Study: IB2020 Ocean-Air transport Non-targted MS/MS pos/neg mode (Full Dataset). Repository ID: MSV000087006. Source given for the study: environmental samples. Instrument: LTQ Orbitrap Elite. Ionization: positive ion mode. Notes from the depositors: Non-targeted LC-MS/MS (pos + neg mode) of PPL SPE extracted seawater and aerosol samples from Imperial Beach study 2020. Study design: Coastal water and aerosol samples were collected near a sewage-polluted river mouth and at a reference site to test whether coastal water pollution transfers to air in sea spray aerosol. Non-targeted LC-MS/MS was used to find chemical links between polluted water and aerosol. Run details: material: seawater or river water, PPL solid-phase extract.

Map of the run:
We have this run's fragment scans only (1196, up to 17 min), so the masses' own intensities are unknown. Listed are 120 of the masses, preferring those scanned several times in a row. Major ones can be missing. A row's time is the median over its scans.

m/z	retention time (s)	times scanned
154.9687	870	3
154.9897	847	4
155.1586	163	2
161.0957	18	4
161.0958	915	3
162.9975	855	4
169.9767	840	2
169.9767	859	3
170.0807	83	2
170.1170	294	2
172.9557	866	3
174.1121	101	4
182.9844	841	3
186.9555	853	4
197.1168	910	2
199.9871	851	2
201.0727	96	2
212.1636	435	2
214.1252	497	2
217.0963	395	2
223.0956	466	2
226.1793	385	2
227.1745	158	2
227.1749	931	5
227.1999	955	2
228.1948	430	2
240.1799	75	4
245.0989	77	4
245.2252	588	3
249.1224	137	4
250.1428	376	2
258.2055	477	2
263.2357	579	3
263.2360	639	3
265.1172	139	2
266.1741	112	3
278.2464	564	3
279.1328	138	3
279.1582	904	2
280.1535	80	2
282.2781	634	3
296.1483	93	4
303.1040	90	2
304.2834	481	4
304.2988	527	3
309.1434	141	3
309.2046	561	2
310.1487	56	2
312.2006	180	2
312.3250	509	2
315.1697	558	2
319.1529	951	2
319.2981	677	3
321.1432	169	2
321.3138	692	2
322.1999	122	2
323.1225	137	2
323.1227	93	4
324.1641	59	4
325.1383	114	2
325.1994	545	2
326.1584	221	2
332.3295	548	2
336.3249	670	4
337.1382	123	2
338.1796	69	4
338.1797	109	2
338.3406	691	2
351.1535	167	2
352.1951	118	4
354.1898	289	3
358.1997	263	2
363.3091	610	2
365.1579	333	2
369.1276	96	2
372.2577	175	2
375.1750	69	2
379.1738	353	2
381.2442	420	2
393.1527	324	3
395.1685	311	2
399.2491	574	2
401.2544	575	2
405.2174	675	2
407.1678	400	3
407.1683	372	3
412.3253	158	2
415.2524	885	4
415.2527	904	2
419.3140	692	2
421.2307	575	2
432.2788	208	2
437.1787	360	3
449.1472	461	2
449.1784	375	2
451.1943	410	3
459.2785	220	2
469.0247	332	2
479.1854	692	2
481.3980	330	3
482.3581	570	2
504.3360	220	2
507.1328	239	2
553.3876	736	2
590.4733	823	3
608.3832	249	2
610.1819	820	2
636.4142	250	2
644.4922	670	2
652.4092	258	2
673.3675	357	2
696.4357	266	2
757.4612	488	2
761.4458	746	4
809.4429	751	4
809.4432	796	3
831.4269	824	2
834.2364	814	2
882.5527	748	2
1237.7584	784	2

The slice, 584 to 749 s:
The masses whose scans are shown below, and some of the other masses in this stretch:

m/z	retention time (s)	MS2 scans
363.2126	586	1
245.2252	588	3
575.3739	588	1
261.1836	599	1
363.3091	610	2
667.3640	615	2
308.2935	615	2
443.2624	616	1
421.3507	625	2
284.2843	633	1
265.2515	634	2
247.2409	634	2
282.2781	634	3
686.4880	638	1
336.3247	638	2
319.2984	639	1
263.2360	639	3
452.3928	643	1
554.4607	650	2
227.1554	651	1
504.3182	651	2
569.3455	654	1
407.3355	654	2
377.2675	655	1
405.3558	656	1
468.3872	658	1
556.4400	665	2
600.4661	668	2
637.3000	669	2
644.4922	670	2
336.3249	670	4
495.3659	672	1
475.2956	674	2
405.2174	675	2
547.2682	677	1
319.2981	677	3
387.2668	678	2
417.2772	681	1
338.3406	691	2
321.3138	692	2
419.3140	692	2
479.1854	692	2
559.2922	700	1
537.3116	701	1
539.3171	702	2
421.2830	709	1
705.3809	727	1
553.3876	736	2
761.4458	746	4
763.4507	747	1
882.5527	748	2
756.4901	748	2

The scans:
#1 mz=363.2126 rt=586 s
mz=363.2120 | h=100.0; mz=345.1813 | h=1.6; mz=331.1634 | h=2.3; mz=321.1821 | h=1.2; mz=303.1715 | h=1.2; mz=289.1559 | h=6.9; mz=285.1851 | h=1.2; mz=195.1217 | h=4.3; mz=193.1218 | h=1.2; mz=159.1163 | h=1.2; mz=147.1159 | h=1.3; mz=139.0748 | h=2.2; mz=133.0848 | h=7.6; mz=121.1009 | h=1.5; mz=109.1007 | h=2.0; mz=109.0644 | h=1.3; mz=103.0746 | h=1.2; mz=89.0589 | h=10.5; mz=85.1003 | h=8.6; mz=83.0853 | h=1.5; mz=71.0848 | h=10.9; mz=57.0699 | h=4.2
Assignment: Best ion formula, uncertain: C19H32NaO5+.
Annotated peaks: 57.0699: C4H9+ | 71.0848: C5H11+ | 83.0853: C6H11+ | 85.1003: C6H13+ | 103.0746: C5H11O2+ | 109.0644: C7H9O+ | 109.1007: C8H13+ | 121.1009: C9H13+ | 139.0748: C8H11O2+ | 147.1159: C11H15+ | 159.1163: C12H15+ | 195.1217: C8H19O5+ | 363.2120: C19H32NaO5+ precursor

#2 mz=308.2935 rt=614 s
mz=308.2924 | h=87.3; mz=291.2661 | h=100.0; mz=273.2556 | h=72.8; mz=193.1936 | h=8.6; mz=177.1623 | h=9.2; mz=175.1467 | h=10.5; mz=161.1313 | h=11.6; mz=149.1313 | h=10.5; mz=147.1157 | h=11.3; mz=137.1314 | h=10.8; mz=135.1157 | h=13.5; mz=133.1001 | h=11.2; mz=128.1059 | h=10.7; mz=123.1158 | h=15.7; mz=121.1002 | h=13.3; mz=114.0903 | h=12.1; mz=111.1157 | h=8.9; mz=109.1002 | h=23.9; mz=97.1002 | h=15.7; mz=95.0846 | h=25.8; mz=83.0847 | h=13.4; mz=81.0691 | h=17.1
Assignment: A weak lead: FA 20:2 amide, C20H37NO, [M+H]+.
Annotated peaks: 81.0691: C6H9+ | 83.0847: C6H11+ | 95.0846: C7H11+ | 97.1002: C7H13+ | 109.1002: C8H13+ | 111.1157: C8H15+ | 114.0903: C6H12NO+ | 121.1002: C9H13+ | 123.1158: C9H15+ | 128.1059: C7H14NO+ | 133.1001: C10H13+ | 135.1157: C10H15+ | 137.1314: C10H17+ | 147.1157: C11H15+ | 149.1313: C11H17+ | 161.1313: C12H17+ | 177.1623: C13H21+ | 193.1936: C14H25+ | 273.2556: C20H33+ (H2O + NH3 lost) | 291.2661: C20H35O+ (NH3 lost) | 308.2924: C20H38NO+ precursor

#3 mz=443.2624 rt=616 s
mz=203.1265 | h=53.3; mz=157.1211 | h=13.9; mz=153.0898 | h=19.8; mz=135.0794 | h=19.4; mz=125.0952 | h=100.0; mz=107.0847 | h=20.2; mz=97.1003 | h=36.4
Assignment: Likely formula C23H38O8 ([M+H]+, ion C23H39O8+).
Annotated peaks: 97.1003: C7H13+ | 107.0847: C8H11+ | 125.0952: C8H13O+ | 135.0794: C9H11O+ | 153.0898: C9H13O2+ | 157.1211: C9H17O2+ | 203.1265: C10H19O4+

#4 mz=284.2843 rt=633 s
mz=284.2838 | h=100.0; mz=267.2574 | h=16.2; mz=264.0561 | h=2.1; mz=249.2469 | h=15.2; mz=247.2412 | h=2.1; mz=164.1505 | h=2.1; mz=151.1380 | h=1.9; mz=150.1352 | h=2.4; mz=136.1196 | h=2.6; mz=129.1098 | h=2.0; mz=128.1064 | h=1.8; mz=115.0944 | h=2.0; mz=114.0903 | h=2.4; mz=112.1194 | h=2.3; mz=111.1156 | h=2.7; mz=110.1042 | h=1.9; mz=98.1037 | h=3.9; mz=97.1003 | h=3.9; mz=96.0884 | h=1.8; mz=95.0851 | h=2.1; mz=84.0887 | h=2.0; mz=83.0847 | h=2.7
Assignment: Precursor loses NH3 to 267.2574, H2O + NH3 to 249.2469. Low-mass fragments fit 83.0847 C6H11+. No confident formula. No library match.

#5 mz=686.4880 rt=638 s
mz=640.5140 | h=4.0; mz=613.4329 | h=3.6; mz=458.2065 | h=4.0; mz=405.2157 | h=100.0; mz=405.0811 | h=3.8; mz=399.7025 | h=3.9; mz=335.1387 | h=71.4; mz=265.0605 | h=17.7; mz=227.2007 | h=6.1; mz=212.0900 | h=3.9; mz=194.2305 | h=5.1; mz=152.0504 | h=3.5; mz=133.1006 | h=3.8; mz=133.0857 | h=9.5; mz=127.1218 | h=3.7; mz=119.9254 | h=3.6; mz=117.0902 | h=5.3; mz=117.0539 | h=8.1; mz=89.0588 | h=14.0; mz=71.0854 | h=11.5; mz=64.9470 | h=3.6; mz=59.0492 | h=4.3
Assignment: Low-mass fragments fit 117.0902 C6H13O2+, 117.0539 C5H9O3+, 89.0588 C4H9O2+, 71.0854 C5H11+. Candidate ion formulas, none certain: C41H69NO5P+ 0.33. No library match.

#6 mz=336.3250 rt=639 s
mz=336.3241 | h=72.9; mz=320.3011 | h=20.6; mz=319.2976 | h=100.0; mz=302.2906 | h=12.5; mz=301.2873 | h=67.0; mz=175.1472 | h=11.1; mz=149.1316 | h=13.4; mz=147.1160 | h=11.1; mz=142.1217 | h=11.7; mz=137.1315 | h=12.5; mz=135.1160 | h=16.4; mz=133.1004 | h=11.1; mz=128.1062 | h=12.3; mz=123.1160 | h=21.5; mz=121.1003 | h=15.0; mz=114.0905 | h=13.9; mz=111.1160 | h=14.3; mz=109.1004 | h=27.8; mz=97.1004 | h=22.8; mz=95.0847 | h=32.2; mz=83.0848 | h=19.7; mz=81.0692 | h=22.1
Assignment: A weak lead: FA 22:2 amide, C22H41NO, [M+H]+.
Annotated peaks: 81.0692: C6H9+ | 83.0848: C6H11+ | 95.0847: C7H11+ | 97.1004: C7H13+ | 109.1004: C8H13+ | 111.1160: C8H15+ | 114.0905: C6H12NO+ | 121.1003: C9H13+ | 123.1160: C9H15+ | 128.1062: C7H14NO+ | 133.1004: C10H13+ | 135.1160: C10H15+ | 137.1315: C10H17+ | 142.1217: C8H16NO+ | 147.1160: C11H15+ | 149.1316: C11H17+ | 175.1472: C13H19+ | 301.2873: C22H37+ (H2O + NH3 lost) | 319.2976: C22H39O+ (NH3 lost) | 336.3241: C22H42NO+ precursor

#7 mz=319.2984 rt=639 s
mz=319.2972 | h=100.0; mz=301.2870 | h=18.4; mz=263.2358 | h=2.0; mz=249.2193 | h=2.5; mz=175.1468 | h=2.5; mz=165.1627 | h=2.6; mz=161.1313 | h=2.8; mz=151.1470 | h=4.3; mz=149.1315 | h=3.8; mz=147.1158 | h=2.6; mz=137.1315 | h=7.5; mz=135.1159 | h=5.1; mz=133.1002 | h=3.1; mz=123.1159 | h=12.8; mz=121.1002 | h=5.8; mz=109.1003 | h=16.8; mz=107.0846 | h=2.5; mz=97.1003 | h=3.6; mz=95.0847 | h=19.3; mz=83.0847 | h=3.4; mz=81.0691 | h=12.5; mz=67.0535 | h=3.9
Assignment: Appears at about the same time as scan 6, and the two masses fit one molecule, C22H41NO, as [M+H]+ there and [M+H-NH3]+ here. That would make the ion C22H39O+.
Annotated peaks: 81.0691: C6H9+ | 83.0847: C6H11+ | 95.0847: C7H11+ | 97.1003: C7H13+ | 107.0846: C8H11+ | 109.1003: C8H13+ | 121.1002: C9H13+ | 123.1159: C9H15+ | 133.1002: C10H13+ | 135.1159: C10H15+ | 137.1315: C10H17+ | 147.1158: C11H15+ | 149.1315: C11H17+ | 151.1470: C11H19+ | 161.1313: C12H17+ | 165.1627: C12H21+ | 175.1468: C13H19+ | 263.2358: C18H31O+ (C4H8 lost) | 301.2870: C22H37+ (H2O lost) | 319.2972: C22H39O+ precursor

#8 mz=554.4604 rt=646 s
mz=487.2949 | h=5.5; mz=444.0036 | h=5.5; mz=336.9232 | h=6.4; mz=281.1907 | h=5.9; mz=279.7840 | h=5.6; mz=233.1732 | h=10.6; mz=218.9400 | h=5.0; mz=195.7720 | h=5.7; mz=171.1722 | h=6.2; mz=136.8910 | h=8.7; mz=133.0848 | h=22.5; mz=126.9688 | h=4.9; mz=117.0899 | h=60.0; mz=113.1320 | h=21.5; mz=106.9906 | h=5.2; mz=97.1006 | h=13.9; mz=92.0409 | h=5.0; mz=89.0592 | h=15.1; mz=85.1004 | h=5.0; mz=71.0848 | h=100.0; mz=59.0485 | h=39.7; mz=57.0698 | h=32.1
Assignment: Likely formula C29H60O8 ([M+NH4]+, ion C29H64NO8+).
Annotated peaks: 57.0698: C4H9+ | 59.0485: C3H7O+ | 71.0848: C5H11+ | 85.1004: C6H13+ | 97.1006: C7H13+ | 113.1320: C8H17+ | 117.0899: C6H13O2+ | 171.1722: C11H23O+ | 233.1732: C12H25O4+
Chance of each structure for C29H60O8 [M+NH4]+: CCCCCCCCOCC(C)OCC(C)OCC(C)OCC(C)OCC(C)OCC(C)OCC(C)O (in silico): 14% | CCCCC(CC)COCC(C)OCC(C)OCC(C)OCC(C)OCC(C)OCC(C)OCC(C)O (in silico): 6% | other: 80%

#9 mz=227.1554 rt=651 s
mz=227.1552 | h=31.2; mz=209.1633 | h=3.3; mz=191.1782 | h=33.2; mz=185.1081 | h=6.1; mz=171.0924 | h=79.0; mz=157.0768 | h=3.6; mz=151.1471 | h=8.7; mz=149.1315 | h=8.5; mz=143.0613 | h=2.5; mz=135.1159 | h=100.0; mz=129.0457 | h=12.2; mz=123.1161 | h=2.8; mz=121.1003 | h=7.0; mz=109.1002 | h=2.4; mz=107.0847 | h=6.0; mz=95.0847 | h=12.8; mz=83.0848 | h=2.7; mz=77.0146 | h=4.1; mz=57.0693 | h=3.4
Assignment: Best ion formula, uncertain: C14H24Cl+.
Annotated peaks: 77.0146: C3H6Cl+ | 95.0847: C7H11+ | 107.0847: C8H11+ | 121.1003: C9H13+ | 129.0457: C7H10Cl+ (C7H14 lost) | 135.1159: C10H15+ (C4H9Cl lost) | 149.1315: C11H17+ (C3H7Cl lost) | 151.1471: C11H19+ (C3H5Cl lost) | 171.0924: C10H16Cl+ (C4H8 lost) | 185.1081: C11H18Cl+ (C3H6 lost) | 191.1782: C14H23+ (HCl lost) | 227.1552: C14H24Cl+ precursor

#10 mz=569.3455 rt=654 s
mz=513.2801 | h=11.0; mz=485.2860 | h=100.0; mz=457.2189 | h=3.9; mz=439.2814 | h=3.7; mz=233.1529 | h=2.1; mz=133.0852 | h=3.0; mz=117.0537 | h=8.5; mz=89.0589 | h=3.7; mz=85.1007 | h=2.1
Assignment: Precursor loses C4H8 to 513.2801. Low-mass fragments fit 117.0537 C5H9O3+. No confident formula. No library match.

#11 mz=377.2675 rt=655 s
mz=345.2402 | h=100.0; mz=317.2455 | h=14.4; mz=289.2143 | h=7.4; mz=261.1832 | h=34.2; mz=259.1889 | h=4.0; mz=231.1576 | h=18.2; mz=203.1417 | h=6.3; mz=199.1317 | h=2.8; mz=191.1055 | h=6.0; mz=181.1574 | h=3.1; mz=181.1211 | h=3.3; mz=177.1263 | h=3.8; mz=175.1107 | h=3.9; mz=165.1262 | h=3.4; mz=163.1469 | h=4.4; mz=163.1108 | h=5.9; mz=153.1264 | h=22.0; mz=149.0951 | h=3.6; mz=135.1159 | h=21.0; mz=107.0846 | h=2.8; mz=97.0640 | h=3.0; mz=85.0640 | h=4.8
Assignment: The ion is C23H37O4+.
Annotated peaks: 85.0640: C5H9O+ | 135.1159: C10H15+ | 153.1264: C10H17O+ | 163.1108: C11H15O+ | 163.1469: C12H19+ | 191.1055: C12H15O2+ | 203.1417: C14H19O+ | 231.1576: C12H23O4+ | 261.1832: C17H25O2+ | 289.2143: C19H29O2+ (C4H8O2 lost) | 317.2455: C21H33O2+ (C2H4O2 lost) | 345.2402: C22H33O3+ (CH4O lost)

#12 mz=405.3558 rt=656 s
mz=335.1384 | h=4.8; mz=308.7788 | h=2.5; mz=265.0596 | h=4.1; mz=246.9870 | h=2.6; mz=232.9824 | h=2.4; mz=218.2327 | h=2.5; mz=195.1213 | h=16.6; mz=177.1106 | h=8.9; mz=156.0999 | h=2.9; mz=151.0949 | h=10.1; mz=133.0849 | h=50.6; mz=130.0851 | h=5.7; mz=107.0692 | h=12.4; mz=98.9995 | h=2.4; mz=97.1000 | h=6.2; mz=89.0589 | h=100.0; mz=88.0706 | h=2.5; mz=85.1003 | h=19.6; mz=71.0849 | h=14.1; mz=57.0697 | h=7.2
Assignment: Likely formula C23H48O5 ([M+H]+, ion C23H49O5+).
Annotated peaks: 57.0697: C4H9+ | 71.0849: C5H11+ | 85.1003: C6H13+ | 97.1000: C7H13+ | 107.0692: C4H11O3+ | 151.0949: C6H15O4+ | 195.1213: C8H19O5+

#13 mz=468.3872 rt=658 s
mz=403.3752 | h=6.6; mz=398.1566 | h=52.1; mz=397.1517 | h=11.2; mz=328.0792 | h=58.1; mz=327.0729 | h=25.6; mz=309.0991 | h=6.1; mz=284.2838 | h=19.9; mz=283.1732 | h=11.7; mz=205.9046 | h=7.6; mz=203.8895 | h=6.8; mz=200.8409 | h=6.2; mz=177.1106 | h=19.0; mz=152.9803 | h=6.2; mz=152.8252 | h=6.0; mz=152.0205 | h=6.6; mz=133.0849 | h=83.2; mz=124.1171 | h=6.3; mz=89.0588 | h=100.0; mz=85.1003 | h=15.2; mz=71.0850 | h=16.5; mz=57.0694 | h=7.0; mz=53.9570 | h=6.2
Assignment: Likely formula C24H50O7 ([M+NH4]+, ion C24H54NO7+).
Annotated peaks: 57.0694: C4H9+ | 71.0850: C5H11+ | 85.1003: C6H13+ | 283.1732: C12H27O7+
Chance of each structure for C24H50O7 [M+NH4]+: Hexaethylene glycol monododecyl ether, CCCCCCCCCCCCOCCOCCOCCOCCOCCOCCO: 48% | other: 52%

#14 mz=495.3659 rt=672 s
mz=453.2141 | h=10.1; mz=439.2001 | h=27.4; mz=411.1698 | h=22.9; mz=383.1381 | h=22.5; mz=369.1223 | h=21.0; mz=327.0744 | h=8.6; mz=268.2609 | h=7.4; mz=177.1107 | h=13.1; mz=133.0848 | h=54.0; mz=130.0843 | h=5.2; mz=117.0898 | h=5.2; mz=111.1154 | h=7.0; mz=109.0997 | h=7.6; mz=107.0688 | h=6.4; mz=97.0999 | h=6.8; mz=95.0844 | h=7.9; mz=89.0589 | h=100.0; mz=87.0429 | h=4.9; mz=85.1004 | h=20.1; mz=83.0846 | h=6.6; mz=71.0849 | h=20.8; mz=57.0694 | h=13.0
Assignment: Likely formula C29H50O6 ([M+H]+, ion C29H51O6+).
Annotated peaks: 57.0694: C4H9+ | 71.0849: C5H11+ | 83.0846: C6H11+ | 85.1004: C6H13+ | 87.0429: C4H7O2+ | 95.0844: C7H11+ | 97.0999: C7H13+ | 107.0688: C4H11O3+ | 109.0997: C8H13+ | 111.1154: C8H15+ | 117.0898: C6H13O2+

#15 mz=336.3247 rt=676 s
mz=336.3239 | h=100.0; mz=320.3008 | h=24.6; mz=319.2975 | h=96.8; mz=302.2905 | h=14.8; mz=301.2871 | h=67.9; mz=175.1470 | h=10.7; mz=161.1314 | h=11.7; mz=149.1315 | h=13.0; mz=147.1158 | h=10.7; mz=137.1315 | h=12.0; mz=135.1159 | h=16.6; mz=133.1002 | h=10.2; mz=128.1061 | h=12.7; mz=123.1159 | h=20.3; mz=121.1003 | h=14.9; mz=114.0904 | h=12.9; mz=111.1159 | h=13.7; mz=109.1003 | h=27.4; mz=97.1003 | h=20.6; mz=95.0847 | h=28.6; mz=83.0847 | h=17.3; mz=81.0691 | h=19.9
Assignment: The ion is C22H42NO+.
Annotated peaks: 81.0691: C6H9+ | 83.0847: C6H11+ | 95.0847: C7H11+ | 97.1003: C7H13+ | 109.1003: C8H13+ | 111.1159: C8H15+ | 114.0904: C6H12NO+ | 121.1003: C9H13+ | 123.1159: C9H15+ | 128.1061: C7H14NO+ | 133.1002: C10H13+ | 135.1159: C10H15+ | 137.1315: C10H17+ | 147.1158: C11H15+ | 149.1315: C11H17+ | 161.1314: C12H17+ | 175.1470: C13H19+ | 301.2871: C22H37+ (H2O + NH3 lost) | 319.2975: C22H39O+ (NH3 lost) | 336.3239: C22H42NO+ precursor

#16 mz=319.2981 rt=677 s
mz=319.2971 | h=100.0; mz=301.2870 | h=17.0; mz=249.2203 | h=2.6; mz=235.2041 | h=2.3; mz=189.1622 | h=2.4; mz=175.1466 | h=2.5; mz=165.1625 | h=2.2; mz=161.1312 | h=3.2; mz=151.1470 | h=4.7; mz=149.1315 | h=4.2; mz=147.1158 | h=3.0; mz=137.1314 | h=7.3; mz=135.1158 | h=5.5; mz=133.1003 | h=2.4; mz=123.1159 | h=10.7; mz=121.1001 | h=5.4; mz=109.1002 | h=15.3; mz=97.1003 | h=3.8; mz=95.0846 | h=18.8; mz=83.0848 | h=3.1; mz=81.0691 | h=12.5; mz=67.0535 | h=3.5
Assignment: The ion is C22H39O+. Likely class: Fatty Acyls.
Annotated peaks: 67.0535: C5H7+ | 81.0691: C6H9+ | 83.0848: C6H11+ | 95.0846: C7H11+ | 97.1003: C7H13+ | 109.1002: C8H13+ | 121.1001: C9H13+ | 123.1159: C9H15+ | 133.1003: C10H13+ | 135.1158: C10H15+ | 137.1314: C10H17+ | 147.1158: C11H15+ | 149.1315: C11H17+ | 151.1470: C11H19+ | 161.1312: C12H17+ | 165.1625: C12H21+ | 175.1466: C13H19+ | 189.1622: C14H21+ | 235.2041: C16H27O+ (C6H12 lost) | 249.2203: C17H29O+ (C5H10 lost) | 301.2870: C22H37+ (H2O lost) | 319.2971: C22H39O+ precursor

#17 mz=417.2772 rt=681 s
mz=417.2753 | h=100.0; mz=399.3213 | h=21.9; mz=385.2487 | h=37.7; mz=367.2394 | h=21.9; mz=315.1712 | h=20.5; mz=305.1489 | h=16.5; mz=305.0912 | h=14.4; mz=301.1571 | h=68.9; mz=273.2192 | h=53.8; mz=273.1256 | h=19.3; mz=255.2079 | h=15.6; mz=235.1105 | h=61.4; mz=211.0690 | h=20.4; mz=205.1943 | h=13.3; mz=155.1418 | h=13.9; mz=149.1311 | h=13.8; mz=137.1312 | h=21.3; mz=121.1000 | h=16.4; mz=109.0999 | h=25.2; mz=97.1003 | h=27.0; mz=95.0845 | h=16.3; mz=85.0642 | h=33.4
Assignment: The ion is best explained as C29H37O2+.
Annotated peaks: 85.0642: C5H9O+ | 95.0845: C7H11+ | 97.1003: C7H13+ | 109.0999: C8H13+ | 121.1000: C9H13+ | 137.1312: C10H17+ | 149.1311: C11H17+ | 155.1418: C10H19O+ | 205.1943: C15H25+ | 235.1105: C17H15O+ | 255.2079: C19H27+ | 273.1256: C20H17O+ | 273.2192: C19H29O+ | 301.1571: C22H21O+ | 315.1712: C23H23O+ | 367.2394: C28H31+ | 385.2487: C28H33O+ (CH4O lost) | 417.2753: C29H37O2+ precursor

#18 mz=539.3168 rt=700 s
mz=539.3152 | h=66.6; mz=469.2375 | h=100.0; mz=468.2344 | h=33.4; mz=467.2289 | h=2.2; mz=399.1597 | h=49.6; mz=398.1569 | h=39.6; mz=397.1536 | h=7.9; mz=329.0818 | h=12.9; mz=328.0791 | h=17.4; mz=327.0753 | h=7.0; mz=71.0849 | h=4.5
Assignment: Best ion formula, uncertain: C33H46O4P+. The selected precursor is its M+2 isotope peak.

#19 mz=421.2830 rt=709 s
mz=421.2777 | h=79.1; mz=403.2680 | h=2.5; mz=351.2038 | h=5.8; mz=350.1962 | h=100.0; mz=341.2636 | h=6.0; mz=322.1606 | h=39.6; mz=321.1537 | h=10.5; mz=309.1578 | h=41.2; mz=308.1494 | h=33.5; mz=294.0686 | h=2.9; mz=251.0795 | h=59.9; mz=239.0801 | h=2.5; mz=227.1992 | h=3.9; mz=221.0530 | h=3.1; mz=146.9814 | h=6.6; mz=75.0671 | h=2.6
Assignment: Candidate ion formulas, none certain: C27H37N2O2+ 0.79. The first would be C27H36N2O2 as [M+H]+. Assuming C27H37N2O2+: fragments: 351.2038 C22H27N2O2+, 309.1578 C19H21N2O2+, 251.0795 C15H11N2O2+. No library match.

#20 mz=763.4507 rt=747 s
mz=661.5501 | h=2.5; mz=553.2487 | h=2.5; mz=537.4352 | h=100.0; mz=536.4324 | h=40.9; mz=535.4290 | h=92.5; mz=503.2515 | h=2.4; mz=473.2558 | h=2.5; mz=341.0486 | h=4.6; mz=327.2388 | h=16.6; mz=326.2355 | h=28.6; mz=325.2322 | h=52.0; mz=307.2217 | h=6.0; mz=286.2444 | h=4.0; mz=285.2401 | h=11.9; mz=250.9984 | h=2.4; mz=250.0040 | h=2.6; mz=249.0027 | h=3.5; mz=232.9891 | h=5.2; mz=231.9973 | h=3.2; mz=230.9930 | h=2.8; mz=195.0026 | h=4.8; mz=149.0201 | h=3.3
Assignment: Best ion formula, uncertain: C37H70NaO12S+. The selected precursor is its M+2 isotope peak.

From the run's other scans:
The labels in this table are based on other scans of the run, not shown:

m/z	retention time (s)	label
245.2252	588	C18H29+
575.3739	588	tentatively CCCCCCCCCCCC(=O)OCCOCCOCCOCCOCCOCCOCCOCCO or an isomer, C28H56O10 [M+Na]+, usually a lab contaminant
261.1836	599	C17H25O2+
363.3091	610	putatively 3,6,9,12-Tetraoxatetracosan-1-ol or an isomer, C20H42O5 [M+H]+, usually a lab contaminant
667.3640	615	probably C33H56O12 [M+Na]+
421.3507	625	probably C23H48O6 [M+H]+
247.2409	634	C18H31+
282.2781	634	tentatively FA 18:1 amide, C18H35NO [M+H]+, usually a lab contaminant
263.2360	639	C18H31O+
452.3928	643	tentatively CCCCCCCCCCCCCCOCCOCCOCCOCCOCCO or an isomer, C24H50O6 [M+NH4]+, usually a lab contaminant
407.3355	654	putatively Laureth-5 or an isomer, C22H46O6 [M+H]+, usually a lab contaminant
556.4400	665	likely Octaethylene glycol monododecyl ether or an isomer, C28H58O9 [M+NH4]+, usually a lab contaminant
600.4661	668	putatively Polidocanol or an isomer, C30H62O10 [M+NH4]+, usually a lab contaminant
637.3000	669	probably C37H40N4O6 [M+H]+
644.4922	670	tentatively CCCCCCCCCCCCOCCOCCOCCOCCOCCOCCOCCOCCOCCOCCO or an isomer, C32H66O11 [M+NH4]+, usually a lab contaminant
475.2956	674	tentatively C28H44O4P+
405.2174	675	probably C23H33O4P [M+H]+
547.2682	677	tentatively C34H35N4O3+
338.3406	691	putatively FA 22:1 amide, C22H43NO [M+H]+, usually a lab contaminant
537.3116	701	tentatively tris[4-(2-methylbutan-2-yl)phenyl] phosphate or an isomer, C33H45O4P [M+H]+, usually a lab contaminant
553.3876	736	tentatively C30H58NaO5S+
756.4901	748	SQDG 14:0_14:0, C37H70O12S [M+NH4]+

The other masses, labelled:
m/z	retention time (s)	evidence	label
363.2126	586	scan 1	tentatively C19H32NaO5+
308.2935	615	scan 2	tentatively FA 20:2 amide, C20H37NO [M+H]+
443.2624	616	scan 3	probably C23H38O8 [M+H]+
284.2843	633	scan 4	unknown
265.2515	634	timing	probably [M+H-NH3]+ of the molecule that gives 282.2781 (tentatively FA 18:1 amide), usually a lab contaminant
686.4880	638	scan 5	unknown
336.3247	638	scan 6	tentatively FA 22:2 amide, C22H41NO [M+H]+, usually a lab contaminant
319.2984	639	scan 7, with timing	probably [M+H-NH3]+ of the molecule that gives 336.3247 (tentatively FA 22:2 amide), usually a lab contaminant
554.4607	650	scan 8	probably C29H60O8 [M+NH4]+
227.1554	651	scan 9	tentatively C14H24Cl+
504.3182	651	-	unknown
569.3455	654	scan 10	unknown
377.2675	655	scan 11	C23H37O4+
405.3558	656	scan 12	probably C23H48O5 [M+H]+
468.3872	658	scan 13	probably C24H50O7 [M+NH4]+, in a PEG-type series, so probably a contaminant
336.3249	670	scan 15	C22H42NO+
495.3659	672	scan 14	probably C29H50O6 [M+H]+
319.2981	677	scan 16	C22H39O+
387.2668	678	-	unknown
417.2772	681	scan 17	C29H37O2+
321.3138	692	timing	probably [M+H-NH3]+ of the molecule that gives 338.3406 (putatively FA 22:1 amide), usually a lab contaminant
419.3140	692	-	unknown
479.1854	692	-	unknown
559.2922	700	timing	probably [M+Na]+ of the molecule that gives 537.3116 (tentatively tris[4-(2-methylbutan-2-yl)phenyl] phosphate or an isomer), usually a lab contaminant
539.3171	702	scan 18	perhaps an isotope peak of C33H46O4P+
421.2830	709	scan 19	unknown
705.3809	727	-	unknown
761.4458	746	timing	probably [M+Na]+ of the molecule that gives 756.4901 (SQDG 14:0_14:0)
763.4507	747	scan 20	perhaps an isotope peak of C37H70NaO12S+
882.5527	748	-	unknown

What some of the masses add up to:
- At 634 s, 2 masses probably come from one molecule, tentatively FA 18:1 amide (C18H35NO), usually a lab contaminant: 282.2781 [M+H]+ and 265.2515 [M+H-NH3]+.
- At 638 s, 2 masses probably come from one molecule, tentatively FA 22:2 amide (C22H41NO), usually a lab contaminant: 336.3247 [M+H]+ and 319.2984 [M+H-NH3]+.
- At 691 s, 2 masses probably come from one molecule, putatively FA 22:1 amide (C22H43NO), usually a lab contaminant: 338.3406 [M+H]+ and 321.3138 [M+H-NH3]+.
- At 701 s, 2 masses probably come from one molecule, tentatively tris[4-(2-methylbutan-2-yl)phenyl] phosphate or an isomer (C33H45O4P), usually a lab contaminant: 537.3116 [M+H]+ and 559.2922 [M+Na]+.
- At 748 s, 2 masses probably come from one molecule, SQDG 14:0_14:0 (C37H70O12S): 756.4901 [M+NH4]+ and 761.4458 [M+Na]+.